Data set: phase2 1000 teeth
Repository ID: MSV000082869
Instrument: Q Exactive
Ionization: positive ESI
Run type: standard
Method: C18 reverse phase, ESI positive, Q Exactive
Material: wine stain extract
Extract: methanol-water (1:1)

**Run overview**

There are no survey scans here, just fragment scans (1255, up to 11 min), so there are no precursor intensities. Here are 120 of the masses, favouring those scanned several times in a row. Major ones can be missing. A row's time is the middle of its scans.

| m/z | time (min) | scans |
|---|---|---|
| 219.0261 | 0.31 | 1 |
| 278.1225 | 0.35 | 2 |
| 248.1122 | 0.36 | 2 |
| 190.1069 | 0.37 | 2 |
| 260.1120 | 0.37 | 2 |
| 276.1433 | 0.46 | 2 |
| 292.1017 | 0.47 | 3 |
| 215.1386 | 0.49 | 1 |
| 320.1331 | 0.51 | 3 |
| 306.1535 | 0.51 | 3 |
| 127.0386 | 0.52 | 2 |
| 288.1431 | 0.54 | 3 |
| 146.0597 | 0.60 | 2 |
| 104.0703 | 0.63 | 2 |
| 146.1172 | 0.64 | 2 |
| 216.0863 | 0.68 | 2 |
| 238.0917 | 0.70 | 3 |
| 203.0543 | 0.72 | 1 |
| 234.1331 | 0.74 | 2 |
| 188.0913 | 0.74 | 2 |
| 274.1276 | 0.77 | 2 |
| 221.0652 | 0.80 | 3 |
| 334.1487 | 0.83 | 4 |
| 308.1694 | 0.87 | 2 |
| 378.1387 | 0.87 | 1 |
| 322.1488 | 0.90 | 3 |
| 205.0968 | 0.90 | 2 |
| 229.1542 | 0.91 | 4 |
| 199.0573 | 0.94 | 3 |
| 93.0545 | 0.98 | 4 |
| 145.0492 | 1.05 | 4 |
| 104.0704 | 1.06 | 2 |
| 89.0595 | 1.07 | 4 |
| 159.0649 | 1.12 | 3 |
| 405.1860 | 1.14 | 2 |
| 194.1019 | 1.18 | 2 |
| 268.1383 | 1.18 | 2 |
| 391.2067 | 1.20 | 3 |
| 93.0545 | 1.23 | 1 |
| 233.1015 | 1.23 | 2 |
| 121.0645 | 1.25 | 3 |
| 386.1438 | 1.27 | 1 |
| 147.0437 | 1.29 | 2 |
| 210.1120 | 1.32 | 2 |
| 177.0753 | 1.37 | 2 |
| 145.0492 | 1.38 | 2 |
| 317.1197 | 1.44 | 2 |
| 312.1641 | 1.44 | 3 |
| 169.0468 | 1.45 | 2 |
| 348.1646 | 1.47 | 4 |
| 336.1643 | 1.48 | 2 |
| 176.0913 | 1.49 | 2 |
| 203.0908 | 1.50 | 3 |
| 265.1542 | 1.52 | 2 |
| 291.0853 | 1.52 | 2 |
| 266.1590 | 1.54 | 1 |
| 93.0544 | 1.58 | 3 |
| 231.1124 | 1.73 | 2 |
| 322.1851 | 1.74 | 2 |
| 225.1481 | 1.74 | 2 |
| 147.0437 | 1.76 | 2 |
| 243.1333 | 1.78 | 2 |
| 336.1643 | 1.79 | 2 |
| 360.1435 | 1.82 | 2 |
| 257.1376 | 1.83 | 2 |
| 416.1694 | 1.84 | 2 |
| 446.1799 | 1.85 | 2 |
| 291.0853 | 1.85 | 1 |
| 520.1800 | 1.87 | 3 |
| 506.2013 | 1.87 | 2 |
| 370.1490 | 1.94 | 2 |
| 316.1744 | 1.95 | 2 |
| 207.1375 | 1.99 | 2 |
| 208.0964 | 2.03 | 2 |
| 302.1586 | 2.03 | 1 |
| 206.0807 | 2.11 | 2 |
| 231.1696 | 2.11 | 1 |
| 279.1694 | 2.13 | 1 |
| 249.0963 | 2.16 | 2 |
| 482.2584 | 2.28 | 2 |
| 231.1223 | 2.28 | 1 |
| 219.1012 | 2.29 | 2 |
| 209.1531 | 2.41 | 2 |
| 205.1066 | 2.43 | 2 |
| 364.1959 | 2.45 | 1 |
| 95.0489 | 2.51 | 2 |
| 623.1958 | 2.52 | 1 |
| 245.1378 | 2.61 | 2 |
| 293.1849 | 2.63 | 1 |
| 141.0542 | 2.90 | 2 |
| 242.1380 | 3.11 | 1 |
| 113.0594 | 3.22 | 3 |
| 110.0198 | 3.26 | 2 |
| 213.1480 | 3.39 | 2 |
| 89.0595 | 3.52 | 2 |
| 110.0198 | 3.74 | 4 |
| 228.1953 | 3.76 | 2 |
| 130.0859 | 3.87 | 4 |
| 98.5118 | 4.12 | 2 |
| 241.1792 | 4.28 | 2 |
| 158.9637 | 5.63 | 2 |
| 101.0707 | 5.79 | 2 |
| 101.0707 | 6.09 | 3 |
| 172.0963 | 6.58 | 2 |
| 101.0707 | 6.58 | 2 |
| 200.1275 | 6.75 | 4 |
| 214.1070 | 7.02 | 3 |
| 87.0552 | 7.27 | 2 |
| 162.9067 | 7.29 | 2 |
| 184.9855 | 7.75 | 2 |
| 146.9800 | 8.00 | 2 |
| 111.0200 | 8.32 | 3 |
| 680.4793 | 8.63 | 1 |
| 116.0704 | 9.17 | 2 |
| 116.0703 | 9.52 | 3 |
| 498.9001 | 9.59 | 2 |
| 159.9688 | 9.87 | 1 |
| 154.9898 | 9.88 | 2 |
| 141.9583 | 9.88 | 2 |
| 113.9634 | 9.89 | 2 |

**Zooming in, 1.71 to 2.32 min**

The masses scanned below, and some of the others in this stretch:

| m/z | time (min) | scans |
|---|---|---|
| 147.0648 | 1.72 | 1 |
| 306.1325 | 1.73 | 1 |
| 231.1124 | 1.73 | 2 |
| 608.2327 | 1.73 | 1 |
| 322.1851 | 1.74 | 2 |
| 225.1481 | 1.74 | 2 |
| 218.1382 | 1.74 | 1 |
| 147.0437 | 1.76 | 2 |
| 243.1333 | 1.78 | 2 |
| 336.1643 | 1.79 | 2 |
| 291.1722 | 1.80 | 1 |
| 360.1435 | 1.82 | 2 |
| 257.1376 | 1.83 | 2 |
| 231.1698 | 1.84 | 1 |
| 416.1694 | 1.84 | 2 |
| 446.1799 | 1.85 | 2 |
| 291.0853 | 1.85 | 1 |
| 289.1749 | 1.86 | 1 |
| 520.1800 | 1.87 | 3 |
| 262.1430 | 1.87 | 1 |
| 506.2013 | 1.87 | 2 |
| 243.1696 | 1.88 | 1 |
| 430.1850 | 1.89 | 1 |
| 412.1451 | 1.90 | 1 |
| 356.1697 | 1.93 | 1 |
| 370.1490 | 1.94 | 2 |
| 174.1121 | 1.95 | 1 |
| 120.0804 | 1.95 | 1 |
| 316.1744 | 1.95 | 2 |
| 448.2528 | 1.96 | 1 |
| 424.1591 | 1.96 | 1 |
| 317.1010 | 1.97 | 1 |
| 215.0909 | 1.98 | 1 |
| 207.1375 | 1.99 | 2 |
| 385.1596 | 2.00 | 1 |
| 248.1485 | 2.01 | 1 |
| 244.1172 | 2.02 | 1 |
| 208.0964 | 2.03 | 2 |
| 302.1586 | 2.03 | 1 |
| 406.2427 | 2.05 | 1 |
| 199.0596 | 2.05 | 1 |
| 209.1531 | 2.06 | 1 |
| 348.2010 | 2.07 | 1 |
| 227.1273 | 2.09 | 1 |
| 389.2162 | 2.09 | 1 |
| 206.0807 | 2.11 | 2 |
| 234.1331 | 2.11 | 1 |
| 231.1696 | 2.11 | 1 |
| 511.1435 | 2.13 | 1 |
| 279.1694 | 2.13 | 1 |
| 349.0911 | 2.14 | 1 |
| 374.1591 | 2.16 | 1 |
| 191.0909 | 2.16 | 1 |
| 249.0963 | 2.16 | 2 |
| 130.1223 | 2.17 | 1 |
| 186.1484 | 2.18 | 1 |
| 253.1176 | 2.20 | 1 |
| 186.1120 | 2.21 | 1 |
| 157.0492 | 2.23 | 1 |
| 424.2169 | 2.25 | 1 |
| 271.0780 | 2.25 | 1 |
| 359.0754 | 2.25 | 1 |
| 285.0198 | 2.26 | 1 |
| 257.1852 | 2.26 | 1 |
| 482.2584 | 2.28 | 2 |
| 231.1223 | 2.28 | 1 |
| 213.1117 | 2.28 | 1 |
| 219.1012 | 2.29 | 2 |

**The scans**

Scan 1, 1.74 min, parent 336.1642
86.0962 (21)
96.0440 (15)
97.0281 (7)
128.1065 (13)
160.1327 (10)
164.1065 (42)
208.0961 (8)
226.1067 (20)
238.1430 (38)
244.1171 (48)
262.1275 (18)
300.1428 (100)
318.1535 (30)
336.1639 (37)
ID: Ion C14H26NO8+, likely [M+H]+ of C14H25NO8; structure open.
Peaks: m/z 86.0962 C5H12N+ | m/z 96.0440 C5H6NO+ | m/z 97.0281 C5H5O2+ | m/z 128.1065 C7H14NO+ | m/z 160.1327 C8H18NO2+ | m/z 164.1065 C10H14NO+ | m/z 208.0961 C11H14NO3+ | m/z 226.1067 C11H16NO4+ | m/z 238.1430 C13H20NO3+ | m/z 244.1171 C11H18NO5+ loss of C3H8O3 | m/z 262.1275 C11H20NO6+ loss of C3H6O2 | m/z 300.1428 C14H22NO6+ loss of 2 H2O | m/z 318.1535 C14H24NO7+ loss of H2O | m/z 336.1639 C14H26NO8+ precursor

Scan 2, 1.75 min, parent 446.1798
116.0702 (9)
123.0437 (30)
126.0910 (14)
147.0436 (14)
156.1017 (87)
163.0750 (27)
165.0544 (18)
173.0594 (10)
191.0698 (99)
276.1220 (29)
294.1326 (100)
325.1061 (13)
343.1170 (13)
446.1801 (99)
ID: Composition C23H28NO8+; not identified further.
Peaks: m/z 116.0702 C5H10NO2+ | m/z 123.0437 C7H7O2+ | m/z 126.0910 C7H12NO+ | m/z 147.0436 C9H7O2+ | m/z 156.1017 C8H14NO2+ | m/z 163.0750 C10H11O2+ | m/z 165.0544 C9H9O3+ | m/z 173.0594 C11H9O2+ | m/z 191.0698 C11H11O3+ | m/z 276.1220 C15H18NO4+ | m/z 294.1326 C15H20NO5+ | m/z 325.1061 C19H17O5+ | m/z 343.1170 C19H19O6+ | m/z 446.1801 C23H28NO8+ precursor

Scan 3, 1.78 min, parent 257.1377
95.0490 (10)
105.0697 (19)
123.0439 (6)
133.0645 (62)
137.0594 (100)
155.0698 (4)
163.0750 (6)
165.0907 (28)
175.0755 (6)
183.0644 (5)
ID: Tentatively 2-[4-(3-Hydroxypropyl)-2-methoxyphenoxy]-1,3-propanediol, COc1cc(CCCO)ccc1OC(CO)CO (C13H20O5, [M+H]+). Class: Phenol ethers.
Peaks: m/z 95.0490 C6H7O+ | m/z 105.0697 C8H9+ | m/z 123.0439 C7H7O2+ | m/z 133.0645 C9H9O+ | m/z 137.0594 C8H9O2+ | m/z 155.0698 C8H11O3+ | m/z 163.0750 C10H11O2+ | m/z 165.0907 C10H13O2+ loss of C3H8O3 | m/z 175.0755 C11H11O2+ | m/z 183.0644 C9H11O4+ loss of C4H10O
Structure candidates for C13H20O5 [M+H]+, most likely first: 64% 2-[4-(3-Hydroxypropyl)-2-methoxyphenoxy]-1,3-propanediol, COc1cc(CCCO)ccc1OC(CO)CO | 36% none of these

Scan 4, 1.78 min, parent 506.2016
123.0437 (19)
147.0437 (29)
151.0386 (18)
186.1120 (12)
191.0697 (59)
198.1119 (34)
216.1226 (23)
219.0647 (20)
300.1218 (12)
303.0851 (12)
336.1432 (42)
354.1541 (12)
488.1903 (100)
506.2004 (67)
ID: Ion C25H32NO10+, likely [M+H]+ of C25H31NO10; structure open.
Peaks: m/z 123.0437 C7H7O2+ | m/z 147.0437 C9H7O2+ | m/z 151.0386 C8H7O3+ | m/z 186.1120 C9H16NO3+ | m/z 191.0697 C11H11O3+ | m/z 198.1119 C10H16NO3+ | m/z 216.1226 C10H18NO4+ | m/z 219.0647 C12H11O4+ | m/z 300.1218 C17H18NO4+ | m/z 303.0851 C16H15O6+ | m/z 336.1432 C17H22NO6+ | m/z 354.1541 C17H24NO7+ | m/z 488.1903 C25H30NO9+ loss of H2O | m/z 506.2004 C25H32NO10+ precursor

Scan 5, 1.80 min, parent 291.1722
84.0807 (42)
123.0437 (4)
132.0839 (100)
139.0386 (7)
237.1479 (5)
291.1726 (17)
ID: Ion C13H27N2O3S+, likely [M+H]+ of C13H26N2O3S; structure open.
Peaks: m/z 84.0807 C5H10N+ | m/z 123.0437 C7H7O2+ | m/z 132.0839 C6H14NS+ | m/z 139.0386 C7H7O3+ | m/z 291.1726 C13H27N2O3S+ precursor

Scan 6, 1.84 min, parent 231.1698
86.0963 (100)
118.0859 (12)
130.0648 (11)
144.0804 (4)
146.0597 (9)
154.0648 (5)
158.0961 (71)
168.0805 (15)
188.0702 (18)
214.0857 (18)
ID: Ion formula probably C11H23N2O3+. This scan alone may not settle the call. Much of the strong signal is not assigned to this ion.

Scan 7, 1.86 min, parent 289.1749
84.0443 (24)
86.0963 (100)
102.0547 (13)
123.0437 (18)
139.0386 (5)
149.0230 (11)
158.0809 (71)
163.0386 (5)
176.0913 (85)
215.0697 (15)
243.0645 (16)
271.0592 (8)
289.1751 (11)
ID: Ion C13H25N2O5+, likely [M+H]+ of C13H24N2O5; structure open. Class: Carboxylic acids and derivatives.
Peaks: m/z 84.0443 C4H6NO+ | m/z 86.0963 C5H12N+ | m/z 102.0547 C4H8NO2+ | m/z 123.0437 C7H7O2+ | m/z 139.0386 C7H7O3+ | m/z 149.0230 C8H5O3+ | m/z 158.0809 C7H12NO3+ | m/z 176.0913 C7H14NO4+ | m/z 289.1751 C13H25N2O5+ precursor
Structure candidates for C13H24N2O5 [M+H]+, most likely first: 13% CCOC(=O)C(CCC(=O)O)NC(=O)C(N)C(C)CC (in silico) | 87% none of these

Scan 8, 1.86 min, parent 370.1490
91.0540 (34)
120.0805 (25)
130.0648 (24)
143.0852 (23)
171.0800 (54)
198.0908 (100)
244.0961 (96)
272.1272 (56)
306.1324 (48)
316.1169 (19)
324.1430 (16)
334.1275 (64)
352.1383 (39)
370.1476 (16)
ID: Ion C17H24NO8+, likely [M+H]+ of C17H23NO8; structure open.
Peaks: m/z 91.0540 C7H7+ | m/z 120.0805 C8H10N+ | m/z 130.0648 C9H8N+ | m/z 143.0852 C11H11+ | m/z 171.0800 C12H11O+ | m/z 198.0908 C13H12NO+ | m/z 244.0961 C14H14NO3+ | m/z 272.1272 C16H18NO3+ | m/z 306.1324 C16H20NO5+ loss of CH2O2 + H2O | m/z 316.1169 C17H18NO5+ loss of 3 H2O | m/z 324.1430 C16H22NO6+ loss of CH2O2 | m/z 334.1275 C17H20NO6+ loss of 2 H2O | m/z 352.1383 C17H22NO7+ loss of H2O | m/z 370.1476 C17H24NO8+ precursor

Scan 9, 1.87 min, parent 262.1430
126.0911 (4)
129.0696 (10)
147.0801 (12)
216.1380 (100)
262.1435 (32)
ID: Ion C15H20NO3+, likely [M+H]+ of C15H19NO3; structure open.
Peaks: m/z 126.0911 C7H12NO+ | m/z 129.0696 C10H9+ | m/z 147.0801 C10H11O+ | m/z 216.1380 C14H18NO+ loss of CH2O2 | m/z 262.1435 C15H20NO3+ precursor

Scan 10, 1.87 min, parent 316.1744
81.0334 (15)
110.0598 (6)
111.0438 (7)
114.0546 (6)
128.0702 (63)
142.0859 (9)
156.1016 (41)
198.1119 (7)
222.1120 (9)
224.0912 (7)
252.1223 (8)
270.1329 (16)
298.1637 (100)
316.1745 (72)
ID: Ion formula probably C15H26NO6+.
Peaks: m/z 81.0334 C5H5O+ | m/z 110.0598 C6H8NO+ | m/z 111.0438 C6H7O2+ | m/z 114.0546 C5H8NO2+ | m/z 128.0702 C6H10NO2+ | m/z 142.0859 C7H12NO2+ | m/z 156.1016 C8H14NO2+ | m/z 198.1119 C10H16NO3+ | m/z 222.1120 C12H16NO3+ | m/z 252.1223 C13H18NO4+ | m/z 270.1329 C13H20NO5+ loss of C2H6O | m/z 298.1637 C15H24NO5+ loss of H2O | m/z 316.1745 C15H26NO6+ precursor

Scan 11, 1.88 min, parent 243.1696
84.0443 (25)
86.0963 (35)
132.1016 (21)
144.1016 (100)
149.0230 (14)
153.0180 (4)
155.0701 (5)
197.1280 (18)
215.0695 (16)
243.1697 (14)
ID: Composition C12H23N2O3+; not identified further.
Peaks: m/z 84.0443 C4H6NO+ | m/z 86.0963 C5H12N+ | m/z 132.1016 C6H14NO2+ | m/z 144.1016 C7H14NO2+ loss of C5H9NO | m/z 155.0701 C8H11O3+ loss of C4H12N2 | m/z 197.1280 C10H17N2O2+ loss of C2H6O | m/z 243.1697 C12H23N2O3+ precursor

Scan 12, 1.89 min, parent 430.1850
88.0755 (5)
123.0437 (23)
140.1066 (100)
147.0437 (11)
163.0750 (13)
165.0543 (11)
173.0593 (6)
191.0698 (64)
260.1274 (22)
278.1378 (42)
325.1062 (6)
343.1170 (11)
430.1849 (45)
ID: Ion C23H28NO7+, likely [M+H]+ of C23H27NO7; structure open.
Peaks: m/z 88.0755 C4H10NO+ | m/z 123.0437 C7H7O2+ | m/z 140.1066 C8H14NO+ | m/z 147.0437 C9H7O2+ | m/z 163.0750 C10H11O2+ | m/z 165.0543 C9H9O3+ | m/z 173.0593 C11H9O2+ | m/z 191.0698 C11H11O3+ | m/z 260.1274 C15H18NO3+ | m/z 278.1378 C15H20NO4+ | m/z 325.1062 C19H17O5+ | m/z 343.1170 C19H19O6+ loss of C4H9NO | m/z 430.1849 C23H28NO7+ precursor

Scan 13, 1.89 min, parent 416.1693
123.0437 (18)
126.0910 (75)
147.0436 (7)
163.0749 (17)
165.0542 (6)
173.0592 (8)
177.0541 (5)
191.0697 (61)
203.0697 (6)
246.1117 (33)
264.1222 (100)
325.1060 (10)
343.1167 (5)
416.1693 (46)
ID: Composition C22H26NO7+; not identified further.
Peaks: m/z 123.0437 C7H7O2+ | m/z 126.0910 C7H12NO+ | m/z 147.0436 C9H7O2+ | m/z 163.0749 C10H11O2+ | m/z 165.0542 C9H9O3+ | m/z 173.0592 C11H9O2+ | m/z 177.0541 C10H9O3+ | m/z 191.0697 C11H11O3+ | m/z 203.0697 C12H11O3+ | m/z 246.1117 C14H16NO3+ | m/z 264.1222 C14H18NO4+ | m/z 325.1060 C19H17O5+ loss of C3H9NO2 | m/z 343.1167 C19H19O6+ loss of C3H7NO | m/z 416.1693 C22H26NO7+ precursor

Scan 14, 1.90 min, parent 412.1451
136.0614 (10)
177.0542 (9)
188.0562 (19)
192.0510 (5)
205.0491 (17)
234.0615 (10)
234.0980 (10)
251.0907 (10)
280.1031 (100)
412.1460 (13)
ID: Ion C16H22N5O8+, likely [M+H]+ of C16H21N5O8; structure open.
Peaks: m/z 136.0614 C5H6N5+ | m/z 177.0542 C10H9O3+ | m/z 188.0562 C8H6N5O+ | m/z 192.0510 C7H6N5O2+ | m/z 205.0491 C11H9O4+ | m/z 234.0615 C9H8N5O3+ | m/z 234.0980 C10H12N5O2+ | m/z 251.0907 C13H15O5+ | m/z 280.1031 C11H14N5O4+ | m/z 412.1460 C16H22N5O8+ precursor
Structure candidates for C16H21N5O8 [M+H]+, most likely first: 17% CCOC(=O)CC(Nc1ncnc2c1ncn2C1OC(CO)C(O)C1O)C(=O)O (in silico) | 5% CCOC(=O)C(CC(=O)O)Nc1ncnc2c1ncn2C1OC(CO)C(O)C1O (in silico) | 78% none of these

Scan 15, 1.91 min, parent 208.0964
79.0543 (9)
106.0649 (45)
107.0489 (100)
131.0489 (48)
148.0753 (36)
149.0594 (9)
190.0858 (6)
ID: Composition C11H14NO3+; not identified further.
Peaks: m/z 79.0543 C6H7+ | m/z 106.0649 C7H8N+ | m/z 107.0489 C7H7O+ | m/z 131.0489 C9H7O+ loss of C2H7NO2 | m/z 148.0753 C9H10NO+ loss of C2H4O2 | m/z 149.0594 C9H9O2+ loss of C2H5NO | m/z 190.0858 C11H12NO2+ loss of H2O

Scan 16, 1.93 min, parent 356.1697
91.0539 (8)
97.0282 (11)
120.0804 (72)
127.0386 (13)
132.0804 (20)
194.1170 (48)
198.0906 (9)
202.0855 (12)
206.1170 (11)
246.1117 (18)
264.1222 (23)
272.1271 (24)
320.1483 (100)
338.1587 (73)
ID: Level 3: related to the [M+H]+ ion of a known compound, O=CC(NC(Cc1ccccc1)C(=O)O)C(O)C(O)C(O)CO, with +C2H4 (+28.0313 Da). So [M+H]+ of C17H25NO7. Treat the relationship as a lead only.
Peaks: m/z 91.0539 C7H7+ | m/z 97.0282 C5H5O2+ | m/z 120.0804 C8H10N+ | m/z 127.0386 C6H7O3+ | m/z 132.0804 C9H10N+ | m/z 194.1170 C11H16NO2+ | m/z 206.1170 C12H16NO2+ | m/z 246.1117 C14H16NO3+ | m/z 264.1222 C14H18NO4+ loss of C3H8O3 | m/z 272.1271 C16H18NO3+ | m/z 320.1483 C17H22NO5+ loss of 2 H2O | m/z 338.1587 C17H24NO6+ loss of H2O

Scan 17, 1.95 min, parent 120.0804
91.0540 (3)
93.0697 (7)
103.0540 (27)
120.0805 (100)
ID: Composition C8H10N+; not identified further.
Peaks: m/z 91.0540 C7H7+ loss of CH3N | m/z 93.0697 C7H9+ loss of HCN | m/z 103.0540 C8H7+ loss of NH3 | m/z 120.0805 C8H10N+ precursor

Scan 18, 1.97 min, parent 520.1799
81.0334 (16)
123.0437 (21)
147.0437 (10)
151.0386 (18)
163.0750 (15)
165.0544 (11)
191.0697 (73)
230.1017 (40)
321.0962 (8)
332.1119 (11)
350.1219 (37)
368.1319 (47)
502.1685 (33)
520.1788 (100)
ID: Ion C25H30NO11+, likely [M+H]+ of C25H29NO11; structure open.
Peaks: m/z 81.0334 C5H5O+ | m/z 123.0437 C7H7O2+ | m/z 147.0437 C9H7O2+ | m/z 151.0386 C8H7O3+ | m/z 163.0750 C10H11O2+ | m/z 165.0544 C9H9O3+ | m/z 191.0697 C11H11O3+ | m/z 230.1017 C10H16NO5+ | m/z 321.0962 C16H17O7+ | m/z 332.1119 C17H18NO6+ | m/z 350.1219 C17H20NO7+ | m/z 502.1685 C25H28NO10+ loss of H2O | m/z 520.1788 C25H30NO11+ precursor

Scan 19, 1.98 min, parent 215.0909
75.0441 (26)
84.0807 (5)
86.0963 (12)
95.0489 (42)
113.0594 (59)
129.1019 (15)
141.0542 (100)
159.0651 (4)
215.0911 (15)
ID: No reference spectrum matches. Formula: undetermined. Fragments with one fitting formula: 141.0542 C7H9O3+, 113.0594 C6H9O2+, 95.0489 C6H7O+, 84.0807 C5H10N+, 75.0441 C3H7O2+.

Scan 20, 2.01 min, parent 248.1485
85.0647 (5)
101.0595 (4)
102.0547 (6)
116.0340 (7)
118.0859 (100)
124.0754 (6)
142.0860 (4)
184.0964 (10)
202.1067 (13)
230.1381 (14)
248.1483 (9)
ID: Likely CCOC(=O)CCNC(=O)C(O)C(C)(C)CO (C11H21NO5, [M+H]+).
Peaks: m/z 85.0647 C5H9O+ | m/z 101.0595 C5H9O2+ | m/z 102.0547 C4H8NO2+ | m/z 116.0340 C4H6NO3+ | m/z 118.0859 C5H12NO2+ | m/z 124.0754 C7H10NO+ | m/z 142.0860 C7H12NO2+ | m/z 184.0964 C9H14NO3+ | m/z 202.1067 C9H16NO4+ loss of C2H6O | m/z 230.1381 C11H20NO4+ loss of H2O | m/z 248.1483 C11H22NO5+ precursor
Structure candidates for C11H21NO5 [M+H]+, most likely first: 74% CCOC(=O)CCNC(=O)C(O)C(C)(C)CO | 26% none of these

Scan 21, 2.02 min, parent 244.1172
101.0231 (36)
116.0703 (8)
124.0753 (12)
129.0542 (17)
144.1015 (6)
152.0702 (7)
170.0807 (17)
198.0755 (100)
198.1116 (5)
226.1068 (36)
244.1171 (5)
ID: Tentatively 1-(4-ethoxy-4-oxobutanoyl)pyrrolidine-2-carboxylic acid, CCOC(=O)CCC(=O)N1CCCC1C(=O)O (C11H17NO5, [M+H]+).
Peaks: m/z 101.0231 C4H5O3+ | m/z 116.0703 C5H10NO2+ | m/z 124.0753 C7H10NO+ | m/z 129.0542 C6H9O3+ | m/z 144.1015 C7H14NO2+ | m/z 152.0702 C8H10NO2+ loss of C3H8O3 | m/z 170.0807 C8H12NO3+ loss of C3H6O2 | m/z 198.0755 C9H12NO4+ loss of C2H6O | m/z 198.1116 C10H16NO3+ loss of CH2O2 | m/z 226.1068 C11H16NO4+ loss of H2O | m/z 244.1171 C11H18NO5+ precursor
Structure candidates for C11H17NO5 [M+H]+, most likely first: 61% 1-(4-ethoxy-4-oxobutanoyl)pyrrolidine-2-carboxylic acid, CCOC(=O)CCC(=O)N1CCCC1C(=O)O | 6% 4-(2-ethoxycarbonylpyrrolidin-1-yl)-4-oxobutanoic acid, CCOC(=O)C1CCCN1C(=O)CCC(=O)O | 33% none of these

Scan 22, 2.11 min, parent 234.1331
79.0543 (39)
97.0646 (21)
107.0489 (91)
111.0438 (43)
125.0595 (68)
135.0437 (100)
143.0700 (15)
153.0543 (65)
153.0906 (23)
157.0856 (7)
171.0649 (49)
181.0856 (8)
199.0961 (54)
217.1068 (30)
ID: Ion C10H20NO5+, likely [M+NH4]+ of C10H16O5; structure open.
Peaks: m/z 79.0543 C6H7+ | m/z 97.0646 C6H9O+ | m/z 107.0489 C7H7O+ | m/z 111.0438 C6H7O2+ | m/z 125.0595 C7H9O2+ | m/z 135.0437 C8H7O2+ | m/z 143.0700 C7H11O3+ loss of C3H9NO2 | m/z 153.0543 C8H9O3+ | m/z 153.0906 C9H13O2+ | m/z 157.0856 C8H13O3+ loss of C2H7NO2 | m/z 171.0649 C8H11O4+ | m/z 181.0856 C10H13O3+ loss of 2 H2O + NH3 | m/z 199.0961 C10H15O4+ loss of H2O + NH3 | m/z 217.1068 C10H17O5+ loss of NH3

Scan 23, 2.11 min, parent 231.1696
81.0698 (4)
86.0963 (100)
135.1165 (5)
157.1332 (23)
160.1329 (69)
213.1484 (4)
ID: Ion C11H23N2O3+, likely [M+H]+ of C11H22N2O3; structure open.
Peaks: m/z 81.0698 C6H9+ | m/z 86.0963 C5H12N+ | m/z 135.1165 C10H15+ | m/z 157.1332 C8H17N2O+ loss of C3H6O2 | m/z 160.1329 C8H18NO2+ loss of C3H5NO

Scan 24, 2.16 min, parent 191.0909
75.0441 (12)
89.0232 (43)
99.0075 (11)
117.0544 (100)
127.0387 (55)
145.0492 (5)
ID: Likely CCOC(=O)CC(O)C(=O)OCC (C8H14O5, [M+H]+).
Peaks: m/z 75.0441 C3H7O2+ | m/z 89.0232 C3H5O3+ | m/z 99.0075 C4H3O3+ | m/z 117.0544 C5H9O3+ loss of C3H6O2 | m/z 127.0387 C6H7O3+ | m/z 145.0492 C6H9O4+ loss of C2H6O
Structure candidates for C8H14O5 [M+H]+, most likely first: 74% CCOC(=O)CC(O)C(=O)OCC | 4% 1-O-ethyl 4-O-methyl 2-hydroxy-2-methylbutanedioate, CCOC(=O)C(C)(O)CC(=O)OC | 22% none of these

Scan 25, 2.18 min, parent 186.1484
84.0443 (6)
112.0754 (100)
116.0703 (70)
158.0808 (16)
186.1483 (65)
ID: Ion C10H20NO2+, likely [M+H]+ of C10H19NO2; structure open.
Peaks: m/z 84.0443 C4H6NO+ | m/z 112.0754 C6H10NO+ loss of C4H10O | m/z 116.0703 C5H10NO2+ loss of C5H10 | m/z 186.1483 C10H20NO2+ precursor

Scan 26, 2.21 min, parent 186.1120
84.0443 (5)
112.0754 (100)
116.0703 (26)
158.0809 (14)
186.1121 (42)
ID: Composition C9H16NO3+; not identified further.
Peaks: m/z 84.0443 C4H6NO+ | m/z 112.0754 C6H10NO+ loss of C3H6O2 | m/z 116.0703 C5H10NO2+ loss of C4H6O | m/z 158.0809 C7H12NO3+ loss of C2H4 | m/z 186.1121 C9H16NO3+ precursor

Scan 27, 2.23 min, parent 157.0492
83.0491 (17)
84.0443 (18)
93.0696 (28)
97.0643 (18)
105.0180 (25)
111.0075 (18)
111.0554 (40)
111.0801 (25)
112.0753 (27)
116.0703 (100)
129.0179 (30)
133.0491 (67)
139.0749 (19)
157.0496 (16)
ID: Ion formula probably C7H9O4+.

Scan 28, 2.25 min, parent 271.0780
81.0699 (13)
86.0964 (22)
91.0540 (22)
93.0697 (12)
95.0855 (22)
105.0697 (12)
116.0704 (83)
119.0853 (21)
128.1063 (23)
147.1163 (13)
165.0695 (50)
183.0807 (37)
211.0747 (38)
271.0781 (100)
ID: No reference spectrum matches. Formula: undetermined. Fragments with one fitting formula: 119.0853 C9H11+, 116.0704 C5H10NO2+, 105.0697 C8H9+, 93.0697 C7H9+, 91.0540 C7H7+, 81.0699 C6H9+. Possible markers: 91.0540 (benzyl or tropylium).

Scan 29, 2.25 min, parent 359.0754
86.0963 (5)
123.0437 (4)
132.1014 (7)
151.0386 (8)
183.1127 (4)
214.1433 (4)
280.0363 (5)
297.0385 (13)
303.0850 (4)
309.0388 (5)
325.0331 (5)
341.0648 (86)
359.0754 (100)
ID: Ion C18H15O8+, likely [M+H]+ of C18H14O8; structure open.
Peaks: m/z 123.0437 C7H7O2+ | m/z 151.0386 C8H7O3+ | m/z 297.0385 C16H9O6+ loss of C2H6O2 | m/z 303.0850 C16H15O6+ loss of C2O2 | m/z 309.0388 C17H9O6+ | m/z 325.0331 C17H9O7+ | m/z 341.0648 C18H13O7+ loss of H2O | m/z 359.0754 C18H15O8+ precursor

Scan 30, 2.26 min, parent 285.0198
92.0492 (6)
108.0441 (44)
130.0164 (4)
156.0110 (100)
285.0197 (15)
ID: Neutral formula C10H9ClN4O2S ([M+H]+); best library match Sulfachloropyridazine, SMILES Nc1ccc(S(=O)(=O)Nc2ccc(Cl)nn2)cc1.
Peaks: m/z 92.0492 C6H6N+ | m/z 108.0441 C6H6NO+ | m/z 130.0164 C4H5ClN3+ | m/z 156.0110 C6H6NO2S+ | m/z 285.0197 C10H10ClN4O2S+ precursor

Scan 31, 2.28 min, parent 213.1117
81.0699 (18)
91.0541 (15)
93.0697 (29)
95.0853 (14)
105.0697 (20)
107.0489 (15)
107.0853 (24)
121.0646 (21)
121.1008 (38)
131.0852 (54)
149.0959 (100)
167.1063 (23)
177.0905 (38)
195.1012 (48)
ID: Composition C11H17O4+; not identified further.
Peaks: m/z 81.0699 C6H9+ | m/z 91.0541 C7H7+ | m/z 93.0697 C7H9+ | m/z 95.0853 C7H11+ | m/z 105.0697 C8H9+ | m/z 107.0489 C7H7O+ | m/z 107.0853 C8H11+ | m/z 121.0646 C8H9O+ loss of C3H8O3 | m/z 121.1008 C9H13+ loss of C2H4O4 | m/z 131.0852 C10H11+ | m/z 149.0959 C10H13O+ loss of CH2O2 + H2O | m/z 167.1063 C10H15O2+ loss of CH2O2 | m/z 177.0905 C11H13O2+ loss of 2 H2O | m/z 195.1012 C11H15O3+ loss of H2O

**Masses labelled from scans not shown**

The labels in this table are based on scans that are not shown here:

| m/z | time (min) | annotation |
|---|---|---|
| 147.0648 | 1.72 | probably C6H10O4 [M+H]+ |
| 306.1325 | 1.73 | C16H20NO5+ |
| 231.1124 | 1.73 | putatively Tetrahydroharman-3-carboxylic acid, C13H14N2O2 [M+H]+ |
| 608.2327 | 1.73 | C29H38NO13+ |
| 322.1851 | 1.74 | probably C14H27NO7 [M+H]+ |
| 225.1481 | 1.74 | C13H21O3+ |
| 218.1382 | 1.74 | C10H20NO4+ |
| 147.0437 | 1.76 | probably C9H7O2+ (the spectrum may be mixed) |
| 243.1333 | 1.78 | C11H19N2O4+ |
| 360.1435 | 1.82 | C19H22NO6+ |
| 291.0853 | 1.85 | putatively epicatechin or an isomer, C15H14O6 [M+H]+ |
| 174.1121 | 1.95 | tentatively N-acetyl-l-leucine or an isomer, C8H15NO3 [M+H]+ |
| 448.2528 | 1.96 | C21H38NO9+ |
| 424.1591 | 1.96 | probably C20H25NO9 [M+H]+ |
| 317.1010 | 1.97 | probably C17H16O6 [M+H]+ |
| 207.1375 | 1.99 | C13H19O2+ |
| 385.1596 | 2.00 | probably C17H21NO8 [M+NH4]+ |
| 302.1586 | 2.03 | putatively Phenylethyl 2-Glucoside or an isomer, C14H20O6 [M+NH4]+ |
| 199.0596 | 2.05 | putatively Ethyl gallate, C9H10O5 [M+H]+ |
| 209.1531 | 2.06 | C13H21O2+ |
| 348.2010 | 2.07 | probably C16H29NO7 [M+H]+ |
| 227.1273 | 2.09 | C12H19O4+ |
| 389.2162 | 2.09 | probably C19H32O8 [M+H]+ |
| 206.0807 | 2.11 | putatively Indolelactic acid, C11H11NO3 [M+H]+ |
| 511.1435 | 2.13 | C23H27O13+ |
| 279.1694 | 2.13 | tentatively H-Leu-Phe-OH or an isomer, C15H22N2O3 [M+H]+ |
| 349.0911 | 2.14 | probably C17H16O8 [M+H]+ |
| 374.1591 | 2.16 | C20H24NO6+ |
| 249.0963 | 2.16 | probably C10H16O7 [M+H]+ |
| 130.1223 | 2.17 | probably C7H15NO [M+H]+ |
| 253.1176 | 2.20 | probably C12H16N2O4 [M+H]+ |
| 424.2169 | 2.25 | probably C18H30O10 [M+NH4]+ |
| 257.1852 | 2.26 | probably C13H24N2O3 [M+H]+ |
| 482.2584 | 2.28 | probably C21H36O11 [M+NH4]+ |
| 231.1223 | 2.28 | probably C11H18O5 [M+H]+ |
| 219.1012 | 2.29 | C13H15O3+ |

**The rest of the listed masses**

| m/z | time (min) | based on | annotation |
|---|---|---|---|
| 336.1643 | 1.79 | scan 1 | probably C14H25NO8 [M+H]+ |
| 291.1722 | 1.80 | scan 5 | probably C13H26N2O3S [M+H]+ |
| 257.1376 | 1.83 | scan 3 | tentatively 2-[4-(3-Hydroxypropyl)-2-methoxyphenoxy]-1,3-propanediol, C13H20O5 [M+H]+ |
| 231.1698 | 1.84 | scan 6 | tentatively C11H23N2O3+ (the spectrum may be mixed) |
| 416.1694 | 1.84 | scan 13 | C22H26NO7+ |
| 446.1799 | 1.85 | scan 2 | C23H28NO8+ |
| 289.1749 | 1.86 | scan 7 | probably C13H24N2O5 [M+H]+ |
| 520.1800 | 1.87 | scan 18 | probably C25H29NO11 [M+H]+ |
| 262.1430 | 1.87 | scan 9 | probably C15H19NO3 [M+H]+ |
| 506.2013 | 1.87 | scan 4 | probably C25H31NO10 [M+H]+ |
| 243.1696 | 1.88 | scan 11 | C12H23N2O3+ |
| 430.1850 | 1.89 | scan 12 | probably C23H27NO7 [M+H]+ |
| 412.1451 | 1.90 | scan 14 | probably C16H21N5O8 [M+H]+ |
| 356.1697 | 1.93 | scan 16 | probably C17H25NO7 [M+H]+ |
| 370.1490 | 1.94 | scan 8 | probably C17H23NO8 [M+H]+ |
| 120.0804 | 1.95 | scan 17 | C8H10N+ |
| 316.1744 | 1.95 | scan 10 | tentatively C15H26NO6+ |
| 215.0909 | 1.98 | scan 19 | unknown |
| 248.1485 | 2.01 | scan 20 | likely CCOC(=O)CCNC(=O)C(O)C(C)(C)CO, C11H21NO5 [M+H]+ |
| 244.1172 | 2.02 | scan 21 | tentatively 1-(4-ethoxy-4-oxobutanoyl)pyrrolidine-2-carboxylic acid, C11H17NO5 [M+H]+ |
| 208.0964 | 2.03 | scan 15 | C11H14NO3+ |
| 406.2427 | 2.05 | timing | probably [M+NH4]+ of the molecule that gives 389.2162 (C19H32O8) |
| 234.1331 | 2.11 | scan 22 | probably C10H16O5 [M+NH4]+ |
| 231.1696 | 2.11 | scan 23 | probably C11H22N2O3 [M+H]+ |
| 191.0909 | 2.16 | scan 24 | likely CCOC(=O)CC(O)C(=O)OCC, C8H14O5 [M+H]+ |
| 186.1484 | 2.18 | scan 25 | probably C10H19NO2 [M+H]+ |
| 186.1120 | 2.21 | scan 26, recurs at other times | C9H16NO3+ (perhaps background, or a peak's tail) |
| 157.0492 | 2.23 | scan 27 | tentatively C7H9O4+ |
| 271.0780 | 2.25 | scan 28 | unknown |
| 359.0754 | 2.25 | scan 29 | probably C18H14O8 [M+H]+ |
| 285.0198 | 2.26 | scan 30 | putatively Sulfachloropyridazine, C10H9ClN4O2S [M+H]+, often an added standard |
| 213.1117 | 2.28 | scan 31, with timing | probably [M+H-H2O]+ of the molecule that gives 231.1223 (C11H18O5) |

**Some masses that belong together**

- At 2.09 min, 2 masses probably come from one molecule, C19H32O8: 389.2162 [M+H]+ and 406.2427 [M+NH4]+.
- At 2.28 min, 2 masses probably come from one molecule, C11H18O5: 231.1223 [M+H]+ and 213.1117 [M+H-H2O]+.